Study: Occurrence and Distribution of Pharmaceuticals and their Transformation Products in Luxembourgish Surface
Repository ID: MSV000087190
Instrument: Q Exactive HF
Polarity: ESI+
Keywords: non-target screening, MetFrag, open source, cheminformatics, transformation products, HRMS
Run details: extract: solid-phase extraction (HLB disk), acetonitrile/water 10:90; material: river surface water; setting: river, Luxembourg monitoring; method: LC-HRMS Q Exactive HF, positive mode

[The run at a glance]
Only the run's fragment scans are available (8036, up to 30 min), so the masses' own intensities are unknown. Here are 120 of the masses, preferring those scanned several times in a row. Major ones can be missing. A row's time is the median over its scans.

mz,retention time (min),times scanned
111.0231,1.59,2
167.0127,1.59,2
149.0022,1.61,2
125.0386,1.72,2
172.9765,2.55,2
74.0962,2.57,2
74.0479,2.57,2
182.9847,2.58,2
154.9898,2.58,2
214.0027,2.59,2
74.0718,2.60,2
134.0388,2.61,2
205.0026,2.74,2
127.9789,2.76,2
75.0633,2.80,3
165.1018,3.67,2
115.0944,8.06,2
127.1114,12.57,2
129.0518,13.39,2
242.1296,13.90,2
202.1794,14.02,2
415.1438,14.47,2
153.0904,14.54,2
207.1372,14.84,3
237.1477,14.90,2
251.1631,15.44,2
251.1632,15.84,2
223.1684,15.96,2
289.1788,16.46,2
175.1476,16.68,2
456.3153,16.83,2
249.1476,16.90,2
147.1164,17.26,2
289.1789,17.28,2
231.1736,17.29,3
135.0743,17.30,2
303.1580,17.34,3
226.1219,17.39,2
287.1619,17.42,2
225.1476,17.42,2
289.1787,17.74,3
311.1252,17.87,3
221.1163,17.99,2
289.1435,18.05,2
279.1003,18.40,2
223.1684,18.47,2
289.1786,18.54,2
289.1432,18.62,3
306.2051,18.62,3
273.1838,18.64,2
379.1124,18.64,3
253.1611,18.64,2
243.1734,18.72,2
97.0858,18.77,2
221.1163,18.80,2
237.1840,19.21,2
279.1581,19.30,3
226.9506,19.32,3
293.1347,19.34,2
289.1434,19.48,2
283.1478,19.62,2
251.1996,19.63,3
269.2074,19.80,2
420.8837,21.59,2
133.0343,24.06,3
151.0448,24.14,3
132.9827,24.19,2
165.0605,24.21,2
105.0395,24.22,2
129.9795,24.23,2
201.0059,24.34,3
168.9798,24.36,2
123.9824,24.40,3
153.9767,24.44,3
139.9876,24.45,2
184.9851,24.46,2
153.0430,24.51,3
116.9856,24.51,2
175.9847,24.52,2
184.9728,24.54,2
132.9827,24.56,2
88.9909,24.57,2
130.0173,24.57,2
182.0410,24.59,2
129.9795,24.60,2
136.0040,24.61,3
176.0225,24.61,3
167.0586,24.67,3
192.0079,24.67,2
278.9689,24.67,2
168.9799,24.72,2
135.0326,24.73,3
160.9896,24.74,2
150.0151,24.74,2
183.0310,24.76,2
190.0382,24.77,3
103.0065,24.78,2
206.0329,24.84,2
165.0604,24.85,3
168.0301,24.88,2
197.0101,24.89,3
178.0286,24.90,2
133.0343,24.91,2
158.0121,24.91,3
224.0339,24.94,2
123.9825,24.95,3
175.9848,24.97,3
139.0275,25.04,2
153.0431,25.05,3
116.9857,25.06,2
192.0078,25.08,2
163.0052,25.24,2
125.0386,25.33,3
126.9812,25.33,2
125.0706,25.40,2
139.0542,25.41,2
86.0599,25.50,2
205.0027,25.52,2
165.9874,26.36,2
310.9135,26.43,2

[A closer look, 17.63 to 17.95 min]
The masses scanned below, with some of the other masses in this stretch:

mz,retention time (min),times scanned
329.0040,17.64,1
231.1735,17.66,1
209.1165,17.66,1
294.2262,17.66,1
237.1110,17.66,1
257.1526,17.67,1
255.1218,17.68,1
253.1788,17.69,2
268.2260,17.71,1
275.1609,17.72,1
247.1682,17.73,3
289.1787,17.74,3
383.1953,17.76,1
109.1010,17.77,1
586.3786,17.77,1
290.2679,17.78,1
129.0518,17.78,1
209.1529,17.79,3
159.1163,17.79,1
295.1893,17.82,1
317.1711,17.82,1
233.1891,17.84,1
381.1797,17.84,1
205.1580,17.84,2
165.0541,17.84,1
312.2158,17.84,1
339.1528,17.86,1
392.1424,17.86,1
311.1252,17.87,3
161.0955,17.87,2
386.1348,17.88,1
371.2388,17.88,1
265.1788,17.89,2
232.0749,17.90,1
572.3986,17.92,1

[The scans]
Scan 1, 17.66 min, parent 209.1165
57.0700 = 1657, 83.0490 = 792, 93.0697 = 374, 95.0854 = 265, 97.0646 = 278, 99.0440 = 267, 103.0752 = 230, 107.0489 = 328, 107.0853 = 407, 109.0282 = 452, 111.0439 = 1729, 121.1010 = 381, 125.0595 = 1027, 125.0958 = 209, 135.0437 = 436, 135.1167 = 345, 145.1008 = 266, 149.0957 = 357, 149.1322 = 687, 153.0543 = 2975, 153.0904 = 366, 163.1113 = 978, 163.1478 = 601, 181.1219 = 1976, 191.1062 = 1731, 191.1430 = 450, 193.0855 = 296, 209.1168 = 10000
The ion is C12H17O3+.
Peak formulas, by exact mass: 57.0700 C4H9+; 83.0490 C5H7O+; 93.0697 C7H9+; 95.0854 C7H11+; 97.0646 C6H9O+; 99.0440 C5H7O2+; 103.0752 C5H11O2+; 107.0489 C7H7O+; 107.0853 C8H11+; 109.0282 C6H5O2+; 111.0439 C6H7O2+ (loss of C6H10O); 121.1010 C9H13+ (loss of C3H4O3); 125.0595 C7H9O2+ (loss of C5H8O); 125.0958 C8H13O+ (loss of C4H4O2); 135.0437 C8H7O2+ (loss of C4H10O); 135.1167 C10H15+ (loss of C2H2O3); 145.1008 C11H13+ (loss of CH2O2 + H2O); 149.0957 C10H13O+ (loss of C2H4O2); 153.0543 C8H9O3+ (loss of C4H8); 153.0904 C9H13O2+ (loss of C3H4O); 163.1113 C11H15O+ (loss of CH2O2); 181.1219 C11H17O2+ (loss of CO); 191.1062 C12H15O2+ (loss of H2O); 193.0855 C11H13O3+ (loss of CH4); 209.1168 precursor

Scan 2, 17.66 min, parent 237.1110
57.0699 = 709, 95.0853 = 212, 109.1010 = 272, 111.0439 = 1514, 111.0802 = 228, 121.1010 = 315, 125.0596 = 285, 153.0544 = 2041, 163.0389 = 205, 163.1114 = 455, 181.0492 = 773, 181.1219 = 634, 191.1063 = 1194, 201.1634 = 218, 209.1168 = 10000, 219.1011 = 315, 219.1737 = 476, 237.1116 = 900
The ion is C13H17O4+.
Peak formulas, by exact mass: 57.0699 C4H9+; 111.0439 C6H7O2+; 153.0544 C8H9O3+ (loss of C5H8O); 163.1114 C11H15O+ (loss of C2H2O3); 181.0492 C9H9O4+ (loss of C4H8); 181.1219 C11H17O2+ (loss of C2O2); 191.1063 C12H15O2+ (loss of CH2O2); 209.1168 C12H17O3+ (loss of CO); 237.1116 precursor

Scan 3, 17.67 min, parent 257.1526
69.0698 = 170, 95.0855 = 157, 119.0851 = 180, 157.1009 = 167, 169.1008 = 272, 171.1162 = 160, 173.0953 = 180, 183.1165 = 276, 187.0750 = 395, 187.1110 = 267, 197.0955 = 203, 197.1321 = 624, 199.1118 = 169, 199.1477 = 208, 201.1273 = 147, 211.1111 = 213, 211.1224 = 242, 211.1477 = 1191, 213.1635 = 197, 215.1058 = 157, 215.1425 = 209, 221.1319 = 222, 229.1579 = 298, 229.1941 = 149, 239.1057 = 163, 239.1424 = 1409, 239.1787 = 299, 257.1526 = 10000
The ion is C17H21O2+.
Peak formulas, by exact mass: 69.0698 C5H9+; 95.0855 C7H11+; 119.0851 C9H11+; 157.1009 C12H13+; 169.1008 C13H13+ (loss of C4H8O2); 171.1162 C13H15+ (loss of C4H6O2); 173.0953 C12H13O+ (loss of C5H8O); 183.1165 C14H15+ (loss of C3H6O2); 187.0750 C12H11O2+ (loss of C5H10); 187.1110 C13H15O+ (loss of C4H6O); 197.0955 C14H13O+ (loss of C3H8O); 197.1321 C15H17+ (loss of C2H4O2); 199.1118 C14H15O+ (loss of C3H6O); 199.1477 C15H19+ (loss of C2H2O2); 201.1273 C14H17O+ (loss of C3H4O); 211.1111 C15H15O+ (loss of C2H6O); 211.1477 C16H19+ (loss of CH2O2); 213.1635 C16H21+ (loss of CO2); 215.1058 C14H15O2+ (loss of C3H6); 215.1425 C15H19O+ (loss of C2H2O); 221.1319 C17H17+ (loss of 2 H2O); 229.1579 C16H21O+ (loss of CO); 239.1424 C17H19O+ (loss of H2O); 257.1526 precursor

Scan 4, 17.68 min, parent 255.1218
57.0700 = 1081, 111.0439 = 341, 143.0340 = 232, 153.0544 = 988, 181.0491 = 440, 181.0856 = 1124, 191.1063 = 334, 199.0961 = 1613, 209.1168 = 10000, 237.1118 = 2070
Likely formula C13H18O5 ([M+H]+, ion C13H19O5+).
Peak formulas, by exact mass: 57.0700 C4H9+; 153.0544 C8H9O3+; 181.0491 C9H9O4+ (loss of C4H10O); 181.0856 C10H13O3+ (loss of C3H6O2); 199.0961 C10H15O4+ (loss of C3H4O); 209.1168 C12H17O3+ (loss of CH2O2); 237.1118 C13H17O4+ (loss of H2O)

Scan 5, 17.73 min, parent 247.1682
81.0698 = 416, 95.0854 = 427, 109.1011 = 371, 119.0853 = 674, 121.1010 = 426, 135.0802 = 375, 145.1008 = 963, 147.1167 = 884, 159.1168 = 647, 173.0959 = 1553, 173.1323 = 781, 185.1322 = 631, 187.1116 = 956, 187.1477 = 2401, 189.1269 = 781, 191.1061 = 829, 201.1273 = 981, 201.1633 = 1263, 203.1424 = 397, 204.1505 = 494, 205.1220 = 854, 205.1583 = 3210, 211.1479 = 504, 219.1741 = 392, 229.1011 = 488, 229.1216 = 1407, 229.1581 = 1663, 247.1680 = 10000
The ion is C16H23O2+.
Peak formulas, by exact mass: 81.0698 C6H9+; 95.0854 C7H11+; 109.1011 C8H13+; 119.0853 C9H11+; 121.1010 C9H13+; 135.0802 C9H11O+; 145.1008 C11H13+; 147.1167 C11H15+; 159.1168 C12H15+ (loss of C4H8O2); 173.0959 C12H13O+ (loss of C4H10O); 173.1323 C13H17+ (loss of C3H6O2); 185.1322 C14H17+ (loss of C2H6O2); 187.1116 C13H15O+ (loss of C3H8O); 187.1477 C14H19+ (loss of C2H4O2); 189.1269 C13H17O+ (loss of C3H6O); 191.1061 C12H15O2+ (loss of C4H8); 201.1273 C14H17O+ (loss of C2H6O); 201.1633 C15H21+ (loss of CH2O2); 203.1424 C14H19O+ (loss of C2H4O); 204.1505 C14H20O+•; 205.1220 C13H17O2+ (loss of C3H6); 205.1583 C14H21O+ (loss of C2H2O); 211.1479 C16H19+ (loss of 2 H2O); 219.1741 C15H23O+ (loss of CO); 229.1581 C16H21O+ (loss of H2O); 247.1680 precursor

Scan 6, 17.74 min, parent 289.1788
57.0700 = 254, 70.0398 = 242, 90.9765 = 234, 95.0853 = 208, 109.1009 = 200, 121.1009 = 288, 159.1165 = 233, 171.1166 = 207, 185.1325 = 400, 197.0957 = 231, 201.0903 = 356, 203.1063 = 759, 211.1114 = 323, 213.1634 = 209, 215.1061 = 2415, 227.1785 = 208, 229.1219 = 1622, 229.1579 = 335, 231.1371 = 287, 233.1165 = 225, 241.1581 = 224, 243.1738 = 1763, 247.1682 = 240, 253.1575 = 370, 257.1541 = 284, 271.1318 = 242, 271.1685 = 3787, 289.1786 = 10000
The ion is C18H25O3+.
Peak formulas, by exact mass: 57.0700 C4H9+; 95.0853 C7H11+; 109.1009 C8H13+; 121.1009 C9H13+; 159.1165 C12H15+; 171.1166 C13H15+; 185.1325 C14H17+; 201.0903 C13H13O2+ (loss of C5H12O); 203.1063 C13H15O2+ (loss of C5H10O); 211.1114 C15H15O+; 213.1634 C16H21+ (loss of C2H4O3); 215.1061 C14H15O2+ (loss of C4H10O); 227.1785 C17H23+ (loss of CH2O3); 229.1219 C15H17O2+ (loss of C3H8O); 229.1579 C16H21O+ (loss of C2H4O2); 231.1371 C15H19O2+ (loss of C3H6O); 233.1165 C14H17O3+ (loss of C4H8); 241.1581 C17H21O+ (loss of CH4O2); 243.1738 C17H23O+ (loss of CH2O2); 247.1682 C16H23O2+ (loss of C2H2O); 253.1575 C18H21O+ (loss of 2 H2O); 257.1541 C17H21O2+ (loss of CH4O); 271.1685 C18H23O2+ (loss of H2O); 289.1786 precursor

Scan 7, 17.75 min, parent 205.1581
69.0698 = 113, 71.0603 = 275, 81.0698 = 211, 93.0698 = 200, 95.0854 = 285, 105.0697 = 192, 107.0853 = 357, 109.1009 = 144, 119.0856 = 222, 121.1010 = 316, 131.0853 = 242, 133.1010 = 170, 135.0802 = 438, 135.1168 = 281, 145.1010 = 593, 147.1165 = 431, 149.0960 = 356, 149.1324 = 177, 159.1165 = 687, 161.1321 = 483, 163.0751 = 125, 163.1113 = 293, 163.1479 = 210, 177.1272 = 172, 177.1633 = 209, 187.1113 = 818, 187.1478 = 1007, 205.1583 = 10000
The ion is C14H21O+.
Peak formulas, by exact mass: 69.0698 C5H9+; 81.0698 C6H9+; 93.0698 C7H9+; 95.0854 C7H11+; 105.0697 C8H9+; 107.0853 C8H11+ (loss of C6H10O); 109.1009 C8H13+ (loss of C6H8O); 119.0856 C9H11+ (loss of C5H10O); 121.1010 C9H13+ (loss of C5H8O); 131.0853 C10H11+ (loss of C4H10O); 133.1010 C10H13+ (loss of C4H8O); 135.0802 C9H11O+ (loss of C5H10); 135.1168 C10H15+ (loss of C4H6O); 145.1010 C11H13+ (loss of C3H8O); 147.1165 C11H15+ (loss of C3H6O); 149.0960 C10H13O+ (loss of C4H8); 149.1324 C11H17+ (loss of C3H4O); 159.1165 C12H15+ (loss of C2H6O); 161.1321 C12H17+ (loss of C2H4O); 163.1113 C11H15O+ (loss of C3H6); 163.1479 C12H19+ (loss of C2H2O); 177.1272 C12H17O+ (loss of C2H4); 177.1633 C13H21+ (loss of CO); 187.1478 C14H19+ (loss of H2O); 205.1583 precursor

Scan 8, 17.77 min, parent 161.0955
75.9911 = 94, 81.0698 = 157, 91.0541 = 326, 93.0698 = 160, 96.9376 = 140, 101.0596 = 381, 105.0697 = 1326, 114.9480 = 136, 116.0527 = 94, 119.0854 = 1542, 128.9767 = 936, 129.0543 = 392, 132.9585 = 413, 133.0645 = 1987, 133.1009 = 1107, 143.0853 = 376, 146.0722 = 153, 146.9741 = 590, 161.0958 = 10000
The ion is C11H13O+.
Peak formulas, by exact mass: 81.0698 C6H9+ (loss of C5H4O); 91.0541 C7H7+ (loss of C4H6O); 93.0698 C7H9+ (loss of C4H4O); 105.0697 C8H9+ (loss of C3H4O); 119.0854 C9H11+ (loss of C2H2O); 133.0645 C9H9O+ (loss of C2H4); 133.1009 C10H13+ (loss of CO); 143.0853 C11H11+ (loss of H2O); 161.0958 precursor

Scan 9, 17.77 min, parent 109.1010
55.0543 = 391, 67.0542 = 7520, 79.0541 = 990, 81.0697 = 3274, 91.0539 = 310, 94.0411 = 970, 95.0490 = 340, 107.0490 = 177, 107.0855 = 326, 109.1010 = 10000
The ion is C8H13+.
Peak formulas, by exact mass: 55.0543 C4H7+ (loss of C4H6); 67.0542 C5H7+ (loss of C3H6); 79.0541 C6H7+ (loss of C2H6); 81.0697 C6H9+ (loss of C2H4); 109.1010 precursor

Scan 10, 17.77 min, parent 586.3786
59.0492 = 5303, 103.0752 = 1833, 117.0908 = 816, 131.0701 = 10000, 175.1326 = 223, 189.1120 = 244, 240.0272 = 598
Likely formula C27H52O12 ([M+NH4]+, ion C27H56NO12+).
Peak formulas, by exact mass: 59.0492 C3H7O+; 103.0752 C5H11O2+; 117.0908 C6H13O2+; 131.0701 C6H11O3+

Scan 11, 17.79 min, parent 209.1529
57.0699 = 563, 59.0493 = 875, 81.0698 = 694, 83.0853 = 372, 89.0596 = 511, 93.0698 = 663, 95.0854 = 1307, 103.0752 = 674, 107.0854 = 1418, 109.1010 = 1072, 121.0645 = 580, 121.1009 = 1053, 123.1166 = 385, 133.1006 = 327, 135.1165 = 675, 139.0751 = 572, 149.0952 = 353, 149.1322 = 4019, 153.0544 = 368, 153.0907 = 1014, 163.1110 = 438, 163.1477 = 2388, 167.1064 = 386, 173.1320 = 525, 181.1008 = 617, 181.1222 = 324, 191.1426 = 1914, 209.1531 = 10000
The ion is C13H21O2+.
Peak formulas, by exact mass: 57.0699 C4H9+; 59.0493 C3H7O+; 81.0698 C6H9+; 83.0853 C6H11+; 93.0698 C7H9+; 95.0854 C7H11+; 103.0752 C5H11O2+; 107.0854 C8H11+; 109.1010 C8H13+; 121.0645 C8H9O+ (loss of C5H12O); 121.1009 C9H13+ (loss of C4H8O2); 123.1166 C9H15+ (loss of C4H6O2); 133.1006 C10H13+ (loss of C3H8O2); 135.1165 C10H15+ (loss of C3H6O2); 139.0751 C8H11O2+ (loss of C5H10); 149.0952 C10H13O+ (loss of C3H8O); 149.1322 C11H17+ (loss of C2H4O2); 153.0907 C9H13O2+ (loss of C4H8); 163.1110 C11H15O+ (loss of C2H6O); 163.1477 C12H19+ (loss of CH2O2); 167.1064 C10H15O2+ (loss of C3H6); 173.1320 C13H17+ (loss of 2 H2O); 181.1222 C11H17O2+ (loss of C2H4); 191.1426 C13H19O+ (loss of H2O); 209.1531 precursor

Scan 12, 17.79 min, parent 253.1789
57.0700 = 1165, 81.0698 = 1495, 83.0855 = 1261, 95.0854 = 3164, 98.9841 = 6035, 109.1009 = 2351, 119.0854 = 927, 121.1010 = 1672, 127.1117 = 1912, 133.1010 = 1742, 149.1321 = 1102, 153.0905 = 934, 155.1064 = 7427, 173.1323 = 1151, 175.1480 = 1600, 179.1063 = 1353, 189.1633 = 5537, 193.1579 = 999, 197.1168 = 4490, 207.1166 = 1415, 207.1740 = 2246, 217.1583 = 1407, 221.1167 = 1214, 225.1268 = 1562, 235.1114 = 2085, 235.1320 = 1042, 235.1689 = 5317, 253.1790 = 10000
The ion is C15H25O3+.
Peak formulas, by exact mass: 57.0700 C4H9+; 81.0698 C6H9+; 83.0855 C6H11+; 95.0854 C7H11+; 109.1009 C8H13+; 119.0854 C9H11+; 121.1010 C9H13+; 127.1117 C8H15O+; 133.1010 C10H13+; 149.1321 C11H17+; 153.0905 C9H13O2+; 155.1064 C9H15O2+ (loss of C6H10O); 173.1323 C13H17+; 175.1480 C13H19+ (loss of C2H6O3); 179.1063 C11H15O2+ (loss of C4H10O); 189.1633 C14H21+ (loss of CH2O2 + H2O); 193.1579 C13H21O+ (loss of C2H4O2); 197.1168 C11H17O3+ (loss of C4H8); 207.1740 C14H23O+ (loss of CH2O2); 217.1583 C15H21O+ (loss of 2 H2O); 235.1689 C15H23O2+ (loss of H2O); 253.1790 precursor

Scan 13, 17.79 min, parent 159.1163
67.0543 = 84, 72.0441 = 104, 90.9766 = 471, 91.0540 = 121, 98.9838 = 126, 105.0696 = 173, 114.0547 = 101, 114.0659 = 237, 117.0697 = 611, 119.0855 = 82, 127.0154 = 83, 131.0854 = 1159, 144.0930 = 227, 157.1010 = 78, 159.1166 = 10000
The ion is C12H15+.
Peak formulas, by exact mass: 67.0543 C5H7+ (loss of C7H8); 91.0540 C7H7+ (loss of C5H8); 105.0696 C8H9+ (loss of C4H6); 117.0697 C9H9+ (loss of C3H6); 119.0855 C9H11+ (loss of C3H4); 131.0854 C10H11+ (loss of C2H4); 144.0930 C11H12+•; 159.1166 precursor

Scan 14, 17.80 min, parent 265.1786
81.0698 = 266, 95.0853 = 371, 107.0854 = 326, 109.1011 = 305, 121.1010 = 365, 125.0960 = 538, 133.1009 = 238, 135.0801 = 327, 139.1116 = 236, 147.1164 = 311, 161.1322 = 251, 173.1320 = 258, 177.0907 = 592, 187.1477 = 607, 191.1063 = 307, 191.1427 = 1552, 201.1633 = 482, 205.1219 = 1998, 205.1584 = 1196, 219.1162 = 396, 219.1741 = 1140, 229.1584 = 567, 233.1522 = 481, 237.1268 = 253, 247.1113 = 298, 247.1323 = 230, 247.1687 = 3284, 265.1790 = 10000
The ion is C16H25O3+.
Peak formulas, by exact mass: 81.0698 C6H9+; 95.0853 C7H11+; 107.0854 C8H11+; 109.1011 C8H13+; 121.1010 C9H13+; 125.0960 C8H13O+; 133.1009 C10H13+; 135.0801 C9H11O+; 139.1116 C9H15O+; 147.1164 C11H15+; 161.1322 C12H17+; 173.1320 C13H17+ (loss of C3H8O3); 177.0907 C11H13O2+ (loss of C5H12O); 187.1477 C14H19+ (loss of C2H6O3); 191.1063 C12H15O2+ (loss of C4H10O); 191.1427 C13H19O+ (loss of C3H6O2); 201.1633 C15H21+ (loss of CH2O2 + H2O); 205.1219 C13H17O2+ (loss of C3H8O); 205.1584 C14H21O+ (loss of C2H4O2); 219.1741 C15H23O+ (loss of CH2O2); 229.1584 C16H21O+ (loss of 2 H2O); 233.1522 C15H21O2+ (loss of CH4O); 247.1687 C16H23O2+ (loss of H2O); 265.1790 precursor

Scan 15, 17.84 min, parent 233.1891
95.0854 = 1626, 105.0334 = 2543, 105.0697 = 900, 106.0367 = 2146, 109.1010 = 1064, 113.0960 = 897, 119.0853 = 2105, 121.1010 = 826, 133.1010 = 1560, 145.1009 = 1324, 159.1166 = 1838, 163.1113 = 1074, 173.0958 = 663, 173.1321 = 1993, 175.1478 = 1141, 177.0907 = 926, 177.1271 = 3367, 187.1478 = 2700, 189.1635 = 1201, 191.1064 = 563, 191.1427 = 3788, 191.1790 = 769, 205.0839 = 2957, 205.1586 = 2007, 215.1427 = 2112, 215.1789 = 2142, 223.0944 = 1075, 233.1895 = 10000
The ion is C16H25O+.
Peak formulas, by exact mass: 95.0854 C7H11+; 105.0334 C7H5O+; 105.0697 C8H9+; 109.1010 C8H13+; 113.0960 C7H13O+; 119.0853 C9H11+; 121.1010 C9H13+; 133.1010 C10H13+; 145.1009 C11H13+ (loss of C5H12O); 159.1166 C12H15+ (loss of C4H10O); 163.1113 C11H15O+ (loss of C5H10); 173.1321 C13H17+ (loss of C3H8O); 175.1478 C13H19+ (loss of C3H6O); 177.1271 C12H17O+ (loss of C4H8); 187.1478 C14H19+ (loss of C2H6O); 189.1635 C14H21+ (loss of C2H4O); 191.1427 C13H19O+ (loss of C3H6); 191.1790 C14H23+ (loss of C2H2O); 205.1586 C14H21O+ (loss of C2H4); 215.1789 C16H23+ (loss of H2O); 233.1895 precursor

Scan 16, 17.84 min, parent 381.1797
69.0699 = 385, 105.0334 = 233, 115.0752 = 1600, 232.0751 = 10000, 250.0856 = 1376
Likely formula C22H21NO4 ([M+NH4]+, ion C22H25N2O4+). Likely class: Benzene and substituted derivatives.
Peak formulas, by exact mass: 115.0752 C6H11O2+; 232.0751 C16H10NO+; 250.0856 C16H12NO2+
Candidates for C22H21NO4 [M+NH4]+, with the chance of each: 35% CCC(COC(=O)C(C#N)=C(c1ccccc1)c1ccccc1)CC(=O)O; 13% N#CC(C(=O)OCCCCCC(=O)O)=C(c1ccccc1)c1ccccc1 (in silico); 52% something else

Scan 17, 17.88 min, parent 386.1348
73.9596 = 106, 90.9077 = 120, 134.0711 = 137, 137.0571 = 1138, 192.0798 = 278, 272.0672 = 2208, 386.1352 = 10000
Comes out with scan 16, and the two masses fit one molecule, C22H21NO4, as [M+NH4]+ there and [M+Na]+ here. The ion is then C22H21NNaO4+.
Peak formulas, by exact mass: 137.0571 C6H10NaO2+; 192.0798 C14H10N+; 272.0672 C16H11NNaO2+; 386.1352 precursor

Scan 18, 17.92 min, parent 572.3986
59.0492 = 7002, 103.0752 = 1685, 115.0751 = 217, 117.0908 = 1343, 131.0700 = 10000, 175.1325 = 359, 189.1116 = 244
Likely formula C27H54O11 ([M+NH4]+, ion C27H58NO11+).
Peak formulas, by exact mass: 59.0492 C3H7O+; 103.0752 C5H11O2+; 117.0908 C6H13O2+; 131.0700 C6H11O3+
Candidates for C27H54O11 [M+NH4]+, with the chance of each: 10% CC(O)COC(C)COC(C)COC(C)COC(C)COC(C)COC(C)COC(C)COC(C)C(=O)O (in silico); 8% CC(O)COC(C)COC(C)COC(C)C(=O)OC(C)COC(C)COC(C)COC(C)COC(C)CO; 7% CC(O)COC(C)COC(C)COC(C)COC(C)COC(C)COC(C)COC(C)COCCC(=O)O; 75% something else

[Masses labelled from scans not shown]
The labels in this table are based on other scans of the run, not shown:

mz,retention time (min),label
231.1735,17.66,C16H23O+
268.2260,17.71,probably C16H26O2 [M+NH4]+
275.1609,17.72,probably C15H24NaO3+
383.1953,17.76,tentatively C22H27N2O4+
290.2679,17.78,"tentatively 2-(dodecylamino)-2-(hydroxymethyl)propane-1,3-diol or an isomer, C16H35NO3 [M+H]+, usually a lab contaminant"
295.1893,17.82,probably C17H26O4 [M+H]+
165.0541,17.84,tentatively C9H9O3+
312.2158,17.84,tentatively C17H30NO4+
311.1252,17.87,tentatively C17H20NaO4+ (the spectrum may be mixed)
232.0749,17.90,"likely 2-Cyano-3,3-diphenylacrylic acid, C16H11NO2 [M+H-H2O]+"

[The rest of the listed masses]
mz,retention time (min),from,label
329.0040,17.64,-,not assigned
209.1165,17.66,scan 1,C12H17O3+
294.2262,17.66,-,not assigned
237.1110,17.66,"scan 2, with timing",probably [M+H-H2O]+ of the molecule that gives 255.1218 (C13H18O5)
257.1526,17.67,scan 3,C17H21O2+
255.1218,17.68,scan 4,probably C13H18O5 [M+H]+
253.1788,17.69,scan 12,C15H25O3+
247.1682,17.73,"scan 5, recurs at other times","C16H23O2+ (perhaps background, or a peak's tail)"
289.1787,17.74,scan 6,C18H25O3+
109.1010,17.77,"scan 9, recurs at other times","C8H13+ (perhaps background, or a peak's tail)"
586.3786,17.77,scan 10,probably C27H52O12 [M+NH4]+
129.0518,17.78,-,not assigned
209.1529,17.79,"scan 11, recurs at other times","C13H21O2+ (perhaps background, or a peak's tail)"
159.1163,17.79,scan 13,C12H15+
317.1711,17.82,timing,probably [M+Na]+ of the molecule that gives 295.1893 (C17H26O4)
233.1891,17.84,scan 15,C16H25O+
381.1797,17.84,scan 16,probably C22H21NO4 [M+NH4]+
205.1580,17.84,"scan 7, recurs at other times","C14H21O+ (perhaps background, or a peak's tail)"
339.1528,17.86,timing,probably [M+2Na-H]+ of the molecule that gives 295.1893 (C17H26O4)
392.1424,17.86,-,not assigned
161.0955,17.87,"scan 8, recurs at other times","C11H13O+ (perhaps background, or a peak's tail)"
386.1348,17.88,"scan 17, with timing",probably [M+Na]+ of the molecule that gives 381.1797 (C22H21NO4)
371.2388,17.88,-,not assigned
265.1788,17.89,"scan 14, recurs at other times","C16H25O3+ (perhaps background, or a peak's tail)"
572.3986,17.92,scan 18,probably C27H54O11 [M+NH4]+

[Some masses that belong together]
- At 17.68 min, 2 masses probably come from one molecule, C13H18O5: 255.1218 [M+H]+ and 237.1110 [M+H-H2O]+.
- At 17.82 min, 3 masses probably come from one molecule, C17H26O4: 295.1893 [M+H]+, 317.1711 [M+Na]+ and 339.1528 [M+2Na-H]+.
- At 17.84 min, 2 masses probably come from one molecule, C22H21NO4: 381.1797 [M+NH4]+ and 386.1348 [M+Na]+.